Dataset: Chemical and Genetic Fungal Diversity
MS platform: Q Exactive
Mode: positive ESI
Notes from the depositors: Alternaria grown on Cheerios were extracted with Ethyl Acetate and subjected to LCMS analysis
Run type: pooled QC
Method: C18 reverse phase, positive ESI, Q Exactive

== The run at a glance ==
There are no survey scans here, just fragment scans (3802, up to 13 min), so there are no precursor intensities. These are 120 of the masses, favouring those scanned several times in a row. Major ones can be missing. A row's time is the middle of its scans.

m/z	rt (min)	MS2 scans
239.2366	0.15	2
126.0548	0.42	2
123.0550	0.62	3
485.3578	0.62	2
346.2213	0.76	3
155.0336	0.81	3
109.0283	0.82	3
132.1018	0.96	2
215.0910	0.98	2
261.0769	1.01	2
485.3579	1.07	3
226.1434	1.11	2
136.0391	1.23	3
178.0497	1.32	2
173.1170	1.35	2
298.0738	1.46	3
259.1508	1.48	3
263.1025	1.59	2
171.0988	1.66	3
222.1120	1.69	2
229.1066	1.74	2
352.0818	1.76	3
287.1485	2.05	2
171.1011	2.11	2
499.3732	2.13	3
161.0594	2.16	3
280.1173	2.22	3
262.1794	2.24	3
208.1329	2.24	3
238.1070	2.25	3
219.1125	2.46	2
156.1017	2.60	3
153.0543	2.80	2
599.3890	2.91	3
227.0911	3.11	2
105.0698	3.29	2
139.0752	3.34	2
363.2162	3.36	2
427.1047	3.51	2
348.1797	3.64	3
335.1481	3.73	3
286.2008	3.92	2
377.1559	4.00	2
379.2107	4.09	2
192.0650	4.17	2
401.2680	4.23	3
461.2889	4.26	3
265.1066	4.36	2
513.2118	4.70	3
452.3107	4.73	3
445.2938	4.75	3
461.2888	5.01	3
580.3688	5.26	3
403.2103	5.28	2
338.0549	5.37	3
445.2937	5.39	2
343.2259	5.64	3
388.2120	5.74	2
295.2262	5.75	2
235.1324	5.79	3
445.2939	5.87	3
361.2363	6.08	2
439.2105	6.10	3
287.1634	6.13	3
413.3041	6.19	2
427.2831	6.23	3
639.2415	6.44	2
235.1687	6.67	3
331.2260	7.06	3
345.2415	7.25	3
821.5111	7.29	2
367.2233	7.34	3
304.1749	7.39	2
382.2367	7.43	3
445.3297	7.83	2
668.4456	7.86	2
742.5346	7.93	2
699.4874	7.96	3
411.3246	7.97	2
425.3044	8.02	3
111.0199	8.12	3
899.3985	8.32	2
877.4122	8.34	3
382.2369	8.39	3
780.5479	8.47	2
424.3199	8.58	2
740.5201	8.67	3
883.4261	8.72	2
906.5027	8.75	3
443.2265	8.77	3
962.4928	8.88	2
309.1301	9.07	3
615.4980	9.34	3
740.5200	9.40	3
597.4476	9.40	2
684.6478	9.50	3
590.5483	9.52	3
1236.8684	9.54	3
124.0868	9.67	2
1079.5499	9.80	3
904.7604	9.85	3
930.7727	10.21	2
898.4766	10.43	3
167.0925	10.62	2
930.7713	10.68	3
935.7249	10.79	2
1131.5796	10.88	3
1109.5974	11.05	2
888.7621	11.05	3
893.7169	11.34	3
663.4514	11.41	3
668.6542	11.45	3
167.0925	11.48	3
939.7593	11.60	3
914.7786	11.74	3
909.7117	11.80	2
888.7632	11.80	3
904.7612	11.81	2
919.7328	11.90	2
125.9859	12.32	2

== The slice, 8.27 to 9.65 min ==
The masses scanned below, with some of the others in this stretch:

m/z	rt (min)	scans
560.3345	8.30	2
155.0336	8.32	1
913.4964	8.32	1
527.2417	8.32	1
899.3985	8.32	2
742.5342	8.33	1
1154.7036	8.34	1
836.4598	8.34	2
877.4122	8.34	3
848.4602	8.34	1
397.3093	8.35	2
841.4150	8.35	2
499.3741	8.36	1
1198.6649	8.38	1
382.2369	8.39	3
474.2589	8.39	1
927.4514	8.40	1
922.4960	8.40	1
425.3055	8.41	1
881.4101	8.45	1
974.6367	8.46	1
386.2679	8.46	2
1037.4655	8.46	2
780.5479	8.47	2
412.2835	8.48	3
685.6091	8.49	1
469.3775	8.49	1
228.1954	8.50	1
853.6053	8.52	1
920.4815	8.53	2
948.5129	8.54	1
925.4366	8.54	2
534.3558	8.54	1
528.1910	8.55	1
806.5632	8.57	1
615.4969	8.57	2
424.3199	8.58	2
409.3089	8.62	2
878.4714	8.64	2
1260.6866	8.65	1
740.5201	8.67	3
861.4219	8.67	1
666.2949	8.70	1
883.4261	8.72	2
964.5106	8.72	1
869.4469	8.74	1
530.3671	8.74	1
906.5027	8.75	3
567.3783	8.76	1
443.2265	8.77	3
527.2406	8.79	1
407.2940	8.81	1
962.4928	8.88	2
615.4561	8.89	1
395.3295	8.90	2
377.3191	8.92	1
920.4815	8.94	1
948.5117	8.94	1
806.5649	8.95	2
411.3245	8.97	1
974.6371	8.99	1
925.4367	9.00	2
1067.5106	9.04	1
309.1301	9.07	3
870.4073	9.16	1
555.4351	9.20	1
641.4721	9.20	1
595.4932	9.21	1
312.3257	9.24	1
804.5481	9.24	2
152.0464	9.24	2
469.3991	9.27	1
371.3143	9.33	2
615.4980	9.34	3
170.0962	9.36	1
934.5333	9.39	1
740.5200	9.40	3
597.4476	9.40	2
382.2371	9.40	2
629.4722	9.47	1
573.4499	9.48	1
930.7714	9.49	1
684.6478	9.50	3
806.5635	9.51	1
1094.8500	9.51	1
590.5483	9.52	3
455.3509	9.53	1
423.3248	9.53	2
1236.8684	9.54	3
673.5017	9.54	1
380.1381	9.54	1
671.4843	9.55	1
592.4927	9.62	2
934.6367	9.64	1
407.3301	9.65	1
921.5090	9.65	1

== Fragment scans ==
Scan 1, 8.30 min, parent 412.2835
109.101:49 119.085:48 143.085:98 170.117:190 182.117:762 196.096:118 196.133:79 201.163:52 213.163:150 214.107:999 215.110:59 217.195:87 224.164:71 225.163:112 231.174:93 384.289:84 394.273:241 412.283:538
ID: Composition C26H38NO3+; not identified further. Class: Prenol lipids.
Fragment ions:
  109.101: C8H13+
  119.085: C9H11+
  143.085: C11H11+
  170.117: C9H16NO2+
  182.117: C10H16NO2+
  196.096: C10H14NO3+
  196.133: C11H18NO2+
  201.163: C15H21+
  213.163: C16H21+ (loss of C10H17NO3)
  217.195: C16H25+ (loss of C10H13NO3)
  224.164: C13H22NO2+ (loss of C13H16O)
  225.163: C17H21+ (loss of C9H17NO3)
  231.174: C16H23O+ (loss of C10H15NO2)
  384.289: C25H38NO2+ (loss of CO)
  394.273: C26H36NO2+ (loss of H2O)
  412.283: precursor

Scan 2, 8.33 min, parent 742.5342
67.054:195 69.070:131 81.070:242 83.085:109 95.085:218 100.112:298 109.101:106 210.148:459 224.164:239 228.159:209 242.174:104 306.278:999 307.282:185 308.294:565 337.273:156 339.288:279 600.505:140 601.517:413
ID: Ion formula probably C41H77NO8P+. Class: Glycerophospholipids.
Fragment ions:
  67.054: C5H7+
  69.070: C5H9+
  81.070: C6H9+
  83.085: C6H11+
  95.085: C7H11+
  100.112: C6H14N+
  109.101: C8H13+
  210.148: C12H20NO2+
  224.164: C13H22NO2+
  228.159: C12H22NO3+
  242.174: C13H24NO3+
  306.278: C20H36NO+
  308.294: C20H38NO+
  337.273: C21H37O3+
  339.288: C21H39O3+
  601.517: C39H69O4+ (loss of C2H8NO4P)

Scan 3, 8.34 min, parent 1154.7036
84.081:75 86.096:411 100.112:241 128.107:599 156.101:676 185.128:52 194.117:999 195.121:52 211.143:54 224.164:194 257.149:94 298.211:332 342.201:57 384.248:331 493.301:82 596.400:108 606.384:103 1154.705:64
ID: Tentatively Clavariopsin G, CCC(C)C1C(=O)N(C)C(CC(C)C)C(=O)NCC(=O)N(C)C(C(C)C)C(=O)NC(Cc2ccc(OC)cc2)C(=O)OC(C(C)C)C(=O)N2CCCCC2C(=O)N(C)C(C(C)C)C(=O)NC(C(C)C)C(=O)N(C)C(CC(=O)O)C(=O)N1C or a related isomer (C59H95N9O14, [M+H]+). Class: Peptidomimetics.
Fragment ions:
  84.081: C5H10N+
  86.096: C5H12N+
  100.112: C6H14N+
  128.107: C7H14NO+
  156.101: C8H14NO2+
  185.128: C9H17N2O2+
  194.117: C11H16NO2+
  211.143: C11H19N2O2+
  224.164: C13H22NO2+
  257.149: C12H21N2O4+
  298.211: C15H28N3O3+
  342.201: C16H28N3O5+
  384.248: C19H34N3O5+
  1154.705: precursor

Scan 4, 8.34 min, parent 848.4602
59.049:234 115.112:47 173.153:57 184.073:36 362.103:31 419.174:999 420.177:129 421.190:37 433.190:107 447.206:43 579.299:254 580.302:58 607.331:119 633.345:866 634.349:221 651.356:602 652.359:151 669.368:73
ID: By mass alone: 173.153 C10H21O2+, 59.049 C3H7O+.

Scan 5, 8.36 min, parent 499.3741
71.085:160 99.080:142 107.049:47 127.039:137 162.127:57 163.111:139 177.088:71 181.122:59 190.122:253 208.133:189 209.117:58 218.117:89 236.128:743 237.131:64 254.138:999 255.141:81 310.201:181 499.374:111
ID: Ion formula probably C27H51N2O6+.
Fragment ions:
  71.085: C5H11+
  99.080: C6H11O+
  107.049: C7H7O+
  127.039: C6H7O3+
  162.127: C11H16N+
  163.111: C11H15O+
  181.122: C11H17O2+
  190.122: C12H16NO+
  208.133: C12H18NO2+
  209.117: C12H17O3+
  218.117: C13H16NO2+
  236.128: C13H18NO3+
  254.138: C13H20NO4+
  310.201: C17H28NO4+ (loss of C10H23NO2)
  499.374: precursor

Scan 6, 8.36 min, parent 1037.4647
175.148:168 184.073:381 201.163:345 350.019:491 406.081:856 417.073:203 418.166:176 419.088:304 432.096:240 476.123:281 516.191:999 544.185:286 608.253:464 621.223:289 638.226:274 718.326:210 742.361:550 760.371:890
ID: Not annotated.

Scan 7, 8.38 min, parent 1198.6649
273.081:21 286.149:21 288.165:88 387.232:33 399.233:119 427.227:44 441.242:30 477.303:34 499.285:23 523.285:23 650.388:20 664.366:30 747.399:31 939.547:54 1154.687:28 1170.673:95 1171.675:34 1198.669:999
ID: Elutes with scan 3, and together they fit one molecule, C59H95N9O14, as [M+H]+ there and [M+2Na-H]+ here. Going by this scan only: Mass differences fit CO to 1170.673.

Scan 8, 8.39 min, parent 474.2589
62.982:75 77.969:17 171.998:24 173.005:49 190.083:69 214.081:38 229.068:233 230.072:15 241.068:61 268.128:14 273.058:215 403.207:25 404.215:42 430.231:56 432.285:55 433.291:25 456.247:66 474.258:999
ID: Ion formula probably C21H42NNaO7P+. The call may need more than this one scan.

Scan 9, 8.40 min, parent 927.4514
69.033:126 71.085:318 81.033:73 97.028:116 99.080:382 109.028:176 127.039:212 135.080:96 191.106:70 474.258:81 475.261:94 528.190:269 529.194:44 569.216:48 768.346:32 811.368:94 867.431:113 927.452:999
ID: Mass differences fit C2H4O2 to 867.431. By mass alone: 135.080 C9H11O+, 127.039 C6H7O3+, 109.028 C6H5O2+, 99.080 C6H11O+, 97.028 C5H5O2+, 81.033 C5H5O+, 71.085 C5H11+, 69.033 C4H5O+.

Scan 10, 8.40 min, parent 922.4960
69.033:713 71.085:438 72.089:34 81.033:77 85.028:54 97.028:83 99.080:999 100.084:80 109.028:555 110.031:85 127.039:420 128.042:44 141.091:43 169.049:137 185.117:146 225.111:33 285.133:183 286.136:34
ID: Ion formula probably C44H76NO19+.
Fragment ions:
  69.033: C4H5O+
  71.085: C5H11+
  81.033: C5H5O+
  85.028: C4H5O2+
  97.028: C5H5O2+
  99.080: C6H11O+
  109.028: C6H5O2+
  127.039: C6H7O3+
  141.091: C8H13O2+
  169.049: C8H9O4+
  185.117: C10H17O3+
  285.133: C14H21O6+

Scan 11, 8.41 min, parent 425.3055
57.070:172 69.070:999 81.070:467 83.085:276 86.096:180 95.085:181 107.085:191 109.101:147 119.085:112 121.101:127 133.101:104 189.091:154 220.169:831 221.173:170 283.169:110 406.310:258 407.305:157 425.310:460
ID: By mass alone: 133.101 C10H13+, 121.101 C9H13+, 119.085 C9H11+, 109.101 C8H13+, 107.085 C8H11+, 95.085 C7H11+, 86.096 C5H12N+, 83.085 C6H11+, 81.070 C6H9+, 69.070 C5H9+, 57.070 C4H9+.

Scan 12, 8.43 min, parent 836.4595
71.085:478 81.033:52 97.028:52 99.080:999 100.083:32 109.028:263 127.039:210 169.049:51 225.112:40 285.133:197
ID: By mass alone: 127.039 C6H7O3+, 109.028 C6H5O2+, 99.080 C6H11O+, 97.028 C5H5O2+, 81.033 C5H5O+, 71.085 C5H11+.

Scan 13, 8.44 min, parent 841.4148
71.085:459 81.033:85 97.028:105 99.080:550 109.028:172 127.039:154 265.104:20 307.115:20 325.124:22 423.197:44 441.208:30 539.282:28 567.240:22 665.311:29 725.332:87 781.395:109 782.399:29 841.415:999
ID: Ion formula probably C40H66NaO17+.
Fragment ions:
  71.085: C5H11+
  81.033: C5H5O+
  97.028: C5H5O2+
  99.080: C6H11O+
  109.028: C6H5O2+
  127.039: C6H7O3+
  423.197: C20H32NaO8+
  441.208: C20H34NaO9+
  567.240: C26H40NaO12+
  665.311: C32H50NaO13+ (loss of C8H16O4)
  725.332: C34H54NaO15+ (loss of C6H12O2)
  781.395: C38H62NaO15+ (loss of C2H4O2)
  841.415: precursor

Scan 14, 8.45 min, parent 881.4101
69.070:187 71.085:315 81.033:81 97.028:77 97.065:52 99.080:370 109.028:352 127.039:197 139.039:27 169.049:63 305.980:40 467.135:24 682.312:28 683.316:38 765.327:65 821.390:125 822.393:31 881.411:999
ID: Mass differences fit C2H4O2 to 821.390. By mass alone: 169.049 C8H9O4+, 139.039 C7H7O3+, 127.039 C6H7O3+, 109.028 C6H5O2+, 99.080 C6H11O+, 97.065 C6H9O+, 97.028 C5H5O2+, 81.033 C5H5O+, 71.085 C5H11+, 69.070 C5H9+.

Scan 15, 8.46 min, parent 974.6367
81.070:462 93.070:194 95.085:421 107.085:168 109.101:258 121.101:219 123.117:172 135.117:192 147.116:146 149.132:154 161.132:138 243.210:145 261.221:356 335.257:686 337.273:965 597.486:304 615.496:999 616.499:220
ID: By mass alone: 161.132 C12H17+, 149.132 C11H17+, 147.116 C11H15+, 135.117 C10H15+, 123.117 C9H15+, 121.101 C9H13+, 109.101 C8H13+, 107.085 C8H11+, 95.085 C7H11+, 93.070 C7H9+, 81.070 C6H9+.

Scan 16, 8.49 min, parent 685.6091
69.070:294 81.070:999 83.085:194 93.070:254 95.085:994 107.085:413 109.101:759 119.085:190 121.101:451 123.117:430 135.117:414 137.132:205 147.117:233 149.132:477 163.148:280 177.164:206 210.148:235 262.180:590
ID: By mass alone: 163.148 C12H19+, 149.132 C11H17+, 147.117 C11H15+, 137.132 C10H17+, 135.117 C10H15+, 123.117 C9H15+, 121.101 C9H13+, 119.085 C9H11+, 109.101 C8H13+, 107.085 C8H11+, 95.085 C7H11+, 93.070 C7H9+, 83.085 C6H11+, 81.070 C6H9+, 69.070 C5H9+. Candidate ion formulas, none certain: C40H81N2O6+ 0.17.

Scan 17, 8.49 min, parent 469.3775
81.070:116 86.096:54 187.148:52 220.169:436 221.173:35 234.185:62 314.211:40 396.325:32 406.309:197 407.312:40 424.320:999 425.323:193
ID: Likely formula C30H48N2O2 ([M+H]+, ion C30H49N2O2+).
Fragment ions:
  81.070: C6H9+
  86.096: C5H12N+
  187.148: C14H19+
  220.169: C14H22NO+
  234.185: C15H24NO+
  406.309: C28H40NO+
  424.320: C28H42NO2+ (loss of C2H7N)

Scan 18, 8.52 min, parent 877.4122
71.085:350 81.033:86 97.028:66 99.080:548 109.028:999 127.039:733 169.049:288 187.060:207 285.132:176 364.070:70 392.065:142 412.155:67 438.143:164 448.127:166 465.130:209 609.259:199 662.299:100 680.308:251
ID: By mass alone: 127.039 C6H7O3+, 109.028 C6H5O2+, 99.080 C6H11O+, 97.028 C5H5O2+, 81.033 C5H5O+, 71.085 C5H11+.

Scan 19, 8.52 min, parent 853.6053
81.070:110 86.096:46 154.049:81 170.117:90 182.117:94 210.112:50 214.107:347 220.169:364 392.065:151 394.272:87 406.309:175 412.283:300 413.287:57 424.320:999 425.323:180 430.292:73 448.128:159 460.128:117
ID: By mass alone: 170.117 C9H16NO2+, 154.049 C7H8NO3+, 81.070 C6H9+.

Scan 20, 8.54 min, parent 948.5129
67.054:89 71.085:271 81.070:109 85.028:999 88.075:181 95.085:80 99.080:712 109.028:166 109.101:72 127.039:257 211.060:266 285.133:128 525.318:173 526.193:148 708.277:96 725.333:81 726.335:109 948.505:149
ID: By mass alone: 127.039 C6H7O3+, 109.101 C8H13+, 109.028 C6H5O2+, 99.080 C6H11O+, 95.085 C7H11+, 88.075 C4H10NO+, 85.028 C4H5O2+, 81.070 C6H9+, 71.085 C5H11+, 67.054 C5H7+.

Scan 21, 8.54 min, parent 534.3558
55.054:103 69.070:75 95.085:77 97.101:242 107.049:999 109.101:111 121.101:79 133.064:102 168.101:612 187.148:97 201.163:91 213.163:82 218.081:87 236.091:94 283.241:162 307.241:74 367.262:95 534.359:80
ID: Candidate ion formulas, none certain: C34H48NO4+ 0.87; C26H52N3O6S+ 0.09. If C34H48NO4+: fragment formulas: 367.262 C25H35O2+, 307.241 C23H31+, 283.241 C21H31+, 236.091 C12H14NO4+, 218.081 C12H12NO3+, 213.163 C16H21+, 201.163 C15H21+, 187.148 C14H19+, 168.101 C9H14NO2+, 133.064 C9H9O+, 121.101 C9H13+, 109.101 C8H13+, 107.049 C7H7O+, 97.101 C7H13+, 95.085 C7H11+, 69.070 C5H9+, 55.054 C4H7+.

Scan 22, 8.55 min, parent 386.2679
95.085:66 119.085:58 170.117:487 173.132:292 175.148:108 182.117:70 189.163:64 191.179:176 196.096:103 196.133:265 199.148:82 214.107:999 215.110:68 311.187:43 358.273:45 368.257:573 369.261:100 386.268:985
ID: Likely formula C24H35NO3 ([M+H]+, ion C24H36NO3+).
Fragment ions:
  95.085: C7H11+
  119.085: C9H11+
  170.117: C9H16NO2+
  173.132: C13H17+
  175.148: C13H19+
  182.117: C10H16NO2+
  189.163: C14H21+ (loss of C10H15NO3)
  191.179: C14H23+ (loss of C10H13NO3)
  196.096: C10H14NO3+ (loss of C14H22)
  196.133: C11H18NO2+ (loss of C13H18O)
  199.148: C15H19+ (loss of C9H17NO3)
  358.273: C23H36NO2+ (loss of CO)
  368.257: C24H34NO2+ (loss of H2O)
  386.268: precursor

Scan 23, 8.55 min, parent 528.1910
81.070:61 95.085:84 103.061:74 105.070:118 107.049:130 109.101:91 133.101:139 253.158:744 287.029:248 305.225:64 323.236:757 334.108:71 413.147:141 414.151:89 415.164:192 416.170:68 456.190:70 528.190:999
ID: Ion formula probably C29H24FN7NaO+.

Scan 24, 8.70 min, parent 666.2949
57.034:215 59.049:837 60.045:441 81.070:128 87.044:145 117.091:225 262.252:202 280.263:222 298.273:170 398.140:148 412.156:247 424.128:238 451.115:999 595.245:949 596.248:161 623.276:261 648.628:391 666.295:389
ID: Precursor ion composition C29H48NO16+; no structure assigned.
Fragment ions:
  57.034: C3H5O+
  59.049: C3H7O+
  60.045: C2H6NO+
  81.070: C6H9+
  87.044: C4H7O2+
  117.091: C6H13O2+
  262.252: C18H32N+
  280.263: C18H34NO+
  298.273: C18H36NO2+
  424.128: C12H26NO15+
  595.245: C25H41NO15+•
  623.276: C27H45NO15+•
  666.295: precursor

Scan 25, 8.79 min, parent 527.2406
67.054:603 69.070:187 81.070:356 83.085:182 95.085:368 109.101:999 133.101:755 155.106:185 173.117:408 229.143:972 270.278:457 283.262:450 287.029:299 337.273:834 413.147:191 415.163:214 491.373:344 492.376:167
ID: By mass alone: 173.117 C9H17O3+, 155.106 C9H15O2+, 133.101 C10H13+, 109.101 C8H13+, 95.085 C7H11+, 83.085 C6H11+, 81.070 C6H9+, 69.070 C5H9+, 67.054 C5H7+.

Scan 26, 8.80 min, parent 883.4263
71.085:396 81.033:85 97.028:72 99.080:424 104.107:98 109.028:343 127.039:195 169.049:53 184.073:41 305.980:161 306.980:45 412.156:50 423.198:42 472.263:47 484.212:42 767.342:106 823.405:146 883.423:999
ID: Ion formula probably C42H68NaO18+.
Fragment ions:
  71.085: C5H11+
  81.033: C5H5O+
  97.028: C5H5O2+
  99.080: C6H11O+
  109.028: C6H5O2+
  127.039: C6H7O3+
  169.049: C8H9O4+
  423.198: C20H32NaO8+
  767.342: C36H56NaO16+ (loss of C6H12O2)
  823.405: C40H64NaO16+ (loss of C2H4O2)
  883.423: precursor

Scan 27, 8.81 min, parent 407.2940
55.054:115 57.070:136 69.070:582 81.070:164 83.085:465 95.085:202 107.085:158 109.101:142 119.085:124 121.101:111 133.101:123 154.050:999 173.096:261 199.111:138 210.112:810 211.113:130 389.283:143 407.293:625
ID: Likely formula C28H38O2 ([M+H]+, ion C28H39O2+). This scan alone may not settle the call.
Fragment ions:
  55.054: C4H7+
  57.070: C4H9+
  69.070: C5H9+
  81.070: C6H9+
  83.085: C6H11+
  95.085: C7H11+
  107.085: C8H11+
  109.101: C8H13+
  119.085: C9H11+
  121.101: C9H13+
  133.101: C10H13+
  173.096: C12H13O+
  199.111: C14H15O+
  389.283: C28H37O+ (loss of H2O)
  407.293: precursor

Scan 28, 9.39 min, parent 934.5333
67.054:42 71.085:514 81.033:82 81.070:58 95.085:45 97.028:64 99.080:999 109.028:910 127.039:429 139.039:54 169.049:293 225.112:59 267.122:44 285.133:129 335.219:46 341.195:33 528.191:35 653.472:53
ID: Likely formula C46H76O18 ([M+NH4]+, ion C46H80NO18+).
Fragment ions:
  67.054: C5H7+
  71.085: C5H11+
  81.033: C5H5O+
  81.070: C6H9+
  95.085: C7H11+
  97.028: C5H5O2+
  99.080: C6H11O+
  109.028: C6H5O2+
  127.039: C6H7O3+
  139.039: C7H7O3+
  169.049: C8H9O4+
  225.112: C12H17O4+
  267.122: C14H19O5+
  285.133: C14H21O6+

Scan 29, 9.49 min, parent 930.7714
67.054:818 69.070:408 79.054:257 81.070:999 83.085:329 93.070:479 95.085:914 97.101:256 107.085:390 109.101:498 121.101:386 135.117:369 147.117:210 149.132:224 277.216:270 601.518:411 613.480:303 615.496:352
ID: Likely formula C57H100O8 ([M+NH4]+, ion C57H104NO8+).
Fragment ions:
  67.054: C5H7+
  69.070: C5H9+
  79.054: C6H7+
  81.070: C6H9+
  83.085: C6H11+
  93.070: C7H9+
  95.085: C7H11+
  97.101: C7H13+
  107.085: C8H11+
  109.101: C8H13+
  121.101: C9H13+
  135.117: C10H15+
  147.117: C11H15+
  149.132: C11H17+
  277.216: C18H29O2+
  601.518: C39H69O4+
  613.480: C39H65O5+
  615.496: C39H67O5+

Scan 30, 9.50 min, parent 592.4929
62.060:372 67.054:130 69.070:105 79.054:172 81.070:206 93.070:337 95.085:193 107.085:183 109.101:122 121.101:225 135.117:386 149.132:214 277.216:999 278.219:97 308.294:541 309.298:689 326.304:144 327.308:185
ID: Ion formula probably C36H66NO5+. Another ion of the same compound would help confirm this.
Fragment ions:
  62.060: C2H8NO+
  67.054: C5H7+
  69.070: C5H9+
  79.054: C6H7+
  81.070: C6H9+
  93.070: C7H9+
  95.085: C7H11+
  107.085: C8H11+
  109.101: C8H13+
  121.101: C9H13+
  135.117: C10H15+
  149.132: C11H17+
  277.216: C18H29O2+
  308.294: C20H38NO+
  326.304: C20H40NO2+

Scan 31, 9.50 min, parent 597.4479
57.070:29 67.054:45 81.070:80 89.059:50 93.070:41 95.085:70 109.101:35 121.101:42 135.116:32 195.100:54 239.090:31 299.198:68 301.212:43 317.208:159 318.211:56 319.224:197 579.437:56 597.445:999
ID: Ion formula probably C36H62NaO5+. This scan alone may not settle the call.
Fragment ions:
  57.070: C4H9+
  67.054: C5H7+
  81.070: C6H9+
  93.070: C7H9+
  95.085: C7H11+
  109.101: C8H13+
  121.101: C9H13+
  135.116: C10H15+
  299.198: C18H28NaO2+
  317.208: C18H30NaO3+
  319.224: C18H32NaO3+
  579.437: C36H60NaO4+ (loss of H2O)
  597.445: precursor

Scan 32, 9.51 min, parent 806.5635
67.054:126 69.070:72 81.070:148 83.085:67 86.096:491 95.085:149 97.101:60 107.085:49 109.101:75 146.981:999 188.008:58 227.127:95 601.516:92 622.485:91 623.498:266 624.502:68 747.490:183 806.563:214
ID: Likely formula C44H82NO8P ([M+Na]+, ion C44H82NNaO8P+). Class: Glycerophospholipids.
Fragment ions:
  67.054: C5H7+
  69.070: C5H9+
  81.070: C6H9+
  83.085: C6H11+
  86.096: C5H12N+
  95.085: C7H11+
  97.101: C7H13+
  107.085: C8H11+
  109.101: C8H13+
  146.981: C2H5NaO4P+
  188.008: C4H8NNaO4P+
  227.127: C12H19O4+
  747.490: C41H73NaO8P+ (loss of C3H9N)
  806.563: precursor

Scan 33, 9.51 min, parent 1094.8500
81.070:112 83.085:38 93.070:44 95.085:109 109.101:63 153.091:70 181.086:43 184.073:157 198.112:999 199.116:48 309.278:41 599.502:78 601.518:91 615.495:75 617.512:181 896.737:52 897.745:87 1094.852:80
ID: By mass alone: 109.101 C8H13+, 95.085 C7H11+, 81.070 C6H9+.

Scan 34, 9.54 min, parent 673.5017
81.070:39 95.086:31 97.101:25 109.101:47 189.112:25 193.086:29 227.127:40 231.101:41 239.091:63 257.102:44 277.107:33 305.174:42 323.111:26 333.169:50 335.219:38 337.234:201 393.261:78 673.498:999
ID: Ion formula probably C39H70NaO7+.
Fragment ions:
  81.070: C6H9+
  95.086: C7H11+
  97.101: C7H13+
  109.101: C8H13+
  189.112: C9H17O4+
  193.086: C11H13O3+
  227.127: C12H19O4+
  231.101: C14H15O3+
  239.091: C12H15O5+
  257.102: C12H17O6+
  277.107: C15H17O5+
  305.174: C18H25O4+
  333.169: C19H25O5+
  335.219: C18H32NaO4+
  337.234: C18H34NaO4+
  393.261: C21H38NaO5+
  673.498: precursor

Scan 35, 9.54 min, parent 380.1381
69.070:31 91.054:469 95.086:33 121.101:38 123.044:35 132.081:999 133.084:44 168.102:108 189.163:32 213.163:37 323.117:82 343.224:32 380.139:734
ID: [M+H]+ of C24H17N3O2, probably Benzomalvin B, CN1C(=O)c2ccccc2-n2c(nc3ccccc3c2=O)C1=Cc1ccccc1. Class: Pyrimidodiazepines.
Fragment ions:
  91.054: C7H7+ benzyl/tropylium
  132.081: C9H10N+
  323.117: C22H15N2O+ (loss of C2H3NO)
  380.139: precursor
Chance of each structure for C24H17N3O2 [M+H]+:
  Benzomalvin B, CN1C(=O)c2ccccc2-n2c(nc3ccccc3c2=O)C1=Cc1ccccc1 (71%)
  something else (29%)

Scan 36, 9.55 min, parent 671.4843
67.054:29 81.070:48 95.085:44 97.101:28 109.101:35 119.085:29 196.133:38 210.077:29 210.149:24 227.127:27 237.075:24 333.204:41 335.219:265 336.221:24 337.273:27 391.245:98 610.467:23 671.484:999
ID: Ion formula probably C39H68NaO7+.
Fragment ions:
  67.054: C5H7+
  81.070: C6H9+
  95.085: C7H11+
  97.101: C7H13+
  109.101: C8H13+
  119.085: C9H11+
  227.127: C12H19O4+
  237.075: C12H13O5+
  333.204: C18H30NaO4+
  335.219: C18H32NaO4+
  337.273: C21H37O3+
  391.245: C21H36NaO5+
  671.484: precursor

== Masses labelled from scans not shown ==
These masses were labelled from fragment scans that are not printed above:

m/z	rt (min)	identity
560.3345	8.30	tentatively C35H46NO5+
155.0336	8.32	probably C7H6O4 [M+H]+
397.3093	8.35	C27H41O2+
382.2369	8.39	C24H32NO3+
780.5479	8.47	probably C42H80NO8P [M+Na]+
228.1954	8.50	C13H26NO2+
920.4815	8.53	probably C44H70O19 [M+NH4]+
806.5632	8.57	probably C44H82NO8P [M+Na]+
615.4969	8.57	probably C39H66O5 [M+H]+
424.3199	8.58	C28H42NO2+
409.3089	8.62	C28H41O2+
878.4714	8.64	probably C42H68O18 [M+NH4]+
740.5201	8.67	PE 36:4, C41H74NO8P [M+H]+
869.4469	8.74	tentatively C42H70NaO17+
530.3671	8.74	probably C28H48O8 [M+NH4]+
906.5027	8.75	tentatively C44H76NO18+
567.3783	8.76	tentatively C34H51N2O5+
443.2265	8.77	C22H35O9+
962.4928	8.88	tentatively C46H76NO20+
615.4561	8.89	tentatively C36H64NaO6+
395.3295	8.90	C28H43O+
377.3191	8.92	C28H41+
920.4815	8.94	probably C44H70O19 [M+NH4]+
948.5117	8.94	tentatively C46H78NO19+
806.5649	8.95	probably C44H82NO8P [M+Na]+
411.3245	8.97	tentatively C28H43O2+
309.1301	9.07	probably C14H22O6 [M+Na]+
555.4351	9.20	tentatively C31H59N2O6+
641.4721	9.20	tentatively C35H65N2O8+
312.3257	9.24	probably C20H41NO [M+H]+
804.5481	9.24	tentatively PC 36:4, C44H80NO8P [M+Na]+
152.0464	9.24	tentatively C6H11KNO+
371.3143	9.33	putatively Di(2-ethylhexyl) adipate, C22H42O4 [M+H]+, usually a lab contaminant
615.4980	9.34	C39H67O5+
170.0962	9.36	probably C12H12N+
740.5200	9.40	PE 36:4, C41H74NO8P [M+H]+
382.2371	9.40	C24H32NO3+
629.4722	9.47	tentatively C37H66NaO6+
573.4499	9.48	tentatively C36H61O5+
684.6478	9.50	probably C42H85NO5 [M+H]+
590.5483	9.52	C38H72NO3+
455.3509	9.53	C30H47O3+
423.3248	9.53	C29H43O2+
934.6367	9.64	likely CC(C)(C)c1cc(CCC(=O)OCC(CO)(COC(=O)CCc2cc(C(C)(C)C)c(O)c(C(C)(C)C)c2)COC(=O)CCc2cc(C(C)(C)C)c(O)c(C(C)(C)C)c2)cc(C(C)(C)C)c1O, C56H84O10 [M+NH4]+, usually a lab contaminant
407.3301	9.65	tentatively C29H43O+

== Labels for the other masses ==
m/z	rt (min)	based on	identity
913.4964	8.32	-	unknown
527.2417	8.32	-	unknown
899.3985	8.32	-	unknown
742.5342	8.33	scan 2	tentatively C41H77NO8P+
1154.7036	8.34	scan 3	tentatively Clavariopsin G or an isomer, C59H95N9O14 [M+H]+
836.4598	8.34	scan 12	unknown
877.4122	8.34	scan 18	unknown
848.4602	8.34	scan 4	unknown
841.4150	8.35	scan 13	tentatively C40H66NaO17+
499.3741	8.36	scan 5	tentatively C27H51N2O6+
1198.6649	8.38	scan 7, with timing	probably [M+2Na-H]+ of the molecule that gives 1154.7036 (tentatively Clavariopsin G or an isomer)
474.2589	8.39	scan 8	tentatively C21H42NNaO7P+
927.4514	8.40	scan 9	unknown
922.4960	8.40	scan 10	tentatively C44H76NO19+
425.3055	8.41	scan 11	unknown
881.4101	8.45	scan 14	unknown
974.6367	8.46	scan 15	unknown
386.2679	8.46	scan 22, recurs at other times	probably C24H35NO3 [M+H]+ (perhaps background, or a peak's tail)
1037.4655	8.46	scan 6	unknown
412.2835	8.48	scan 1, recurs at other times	C26H38NO3+ (perhaps background, or a peak's tail)
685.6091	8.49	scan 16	unknown
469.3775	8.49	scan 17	probably C30H48N2O2 [M+H]+
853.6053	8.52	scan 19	unknown
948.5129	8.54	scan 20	unknown
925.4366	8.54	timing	probably [M+Na]+ of the molecule that gives 920.4815 (C44H70O19)
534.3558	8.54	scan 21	unknown
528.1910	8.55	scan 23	tentatively C29H24FN7NaO+
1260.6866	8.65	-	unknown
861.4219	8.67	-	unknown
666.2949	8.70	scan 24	C29H48NO16+
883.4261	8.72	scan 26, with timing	probably [M+Na]+ of the molecule that gives 878.4714 (C42H68O18)
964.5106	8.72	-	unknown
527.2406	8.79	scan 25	unknown
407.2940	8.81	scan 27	probably C28H38O2 [M+H]+
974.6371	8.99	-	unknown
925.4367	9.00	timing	probably [M+Na]+ of the molecule that gives 920.4815 (C44H70O19)
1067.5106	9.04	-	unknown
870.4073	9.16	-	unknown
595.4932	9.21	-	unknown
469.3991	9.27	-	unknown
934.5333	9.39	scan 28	probably C46H76O18 [M+NH4]+
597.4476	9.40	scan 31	tentatively C36H62NaO5+
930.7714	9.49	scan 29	probably C57H100O8 [M+NH4]+
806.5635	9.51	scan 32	probably C44H82NO8P [M+Na]+
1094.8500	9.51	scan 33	unknown
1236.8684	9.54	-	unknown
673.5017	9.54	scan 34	tentatively C39H70NaO7+
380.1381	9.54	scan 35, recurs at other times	likely Benzomalvin B, C24H17N3O2 [M+H]+ (perhaps background, or a peak's tail)
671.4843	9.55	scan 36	tentatively C39H68NaO7+
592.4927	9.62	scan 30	tentatively C36H66NO5+
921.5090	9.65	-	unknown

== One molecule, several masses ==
- At 8.34 min, 2 masses probably come from one molecule, tentatively Clavariopsin G or an isomer (C59H95N9O14): 1154.7036 [M+H]+ and 1198.6649 [M+2Na-H]+.
- At 8.53 min, 2 masses probably come from one molecule, C44H70O19: 920.4815 [M+NH4]+ and 925.4366 [M+Na]+.
- At 8.64 min, 2 masses probably come from one molecule, C42H68O18: 878.4714 [M+NH4]+ and 883.4261 [M+Na]+.
- At 8.94 min, 2 masses probably come from one molecule, C44H70O19: 920.4815 [M+NH4]+ and 925.4367 [M+Na]+.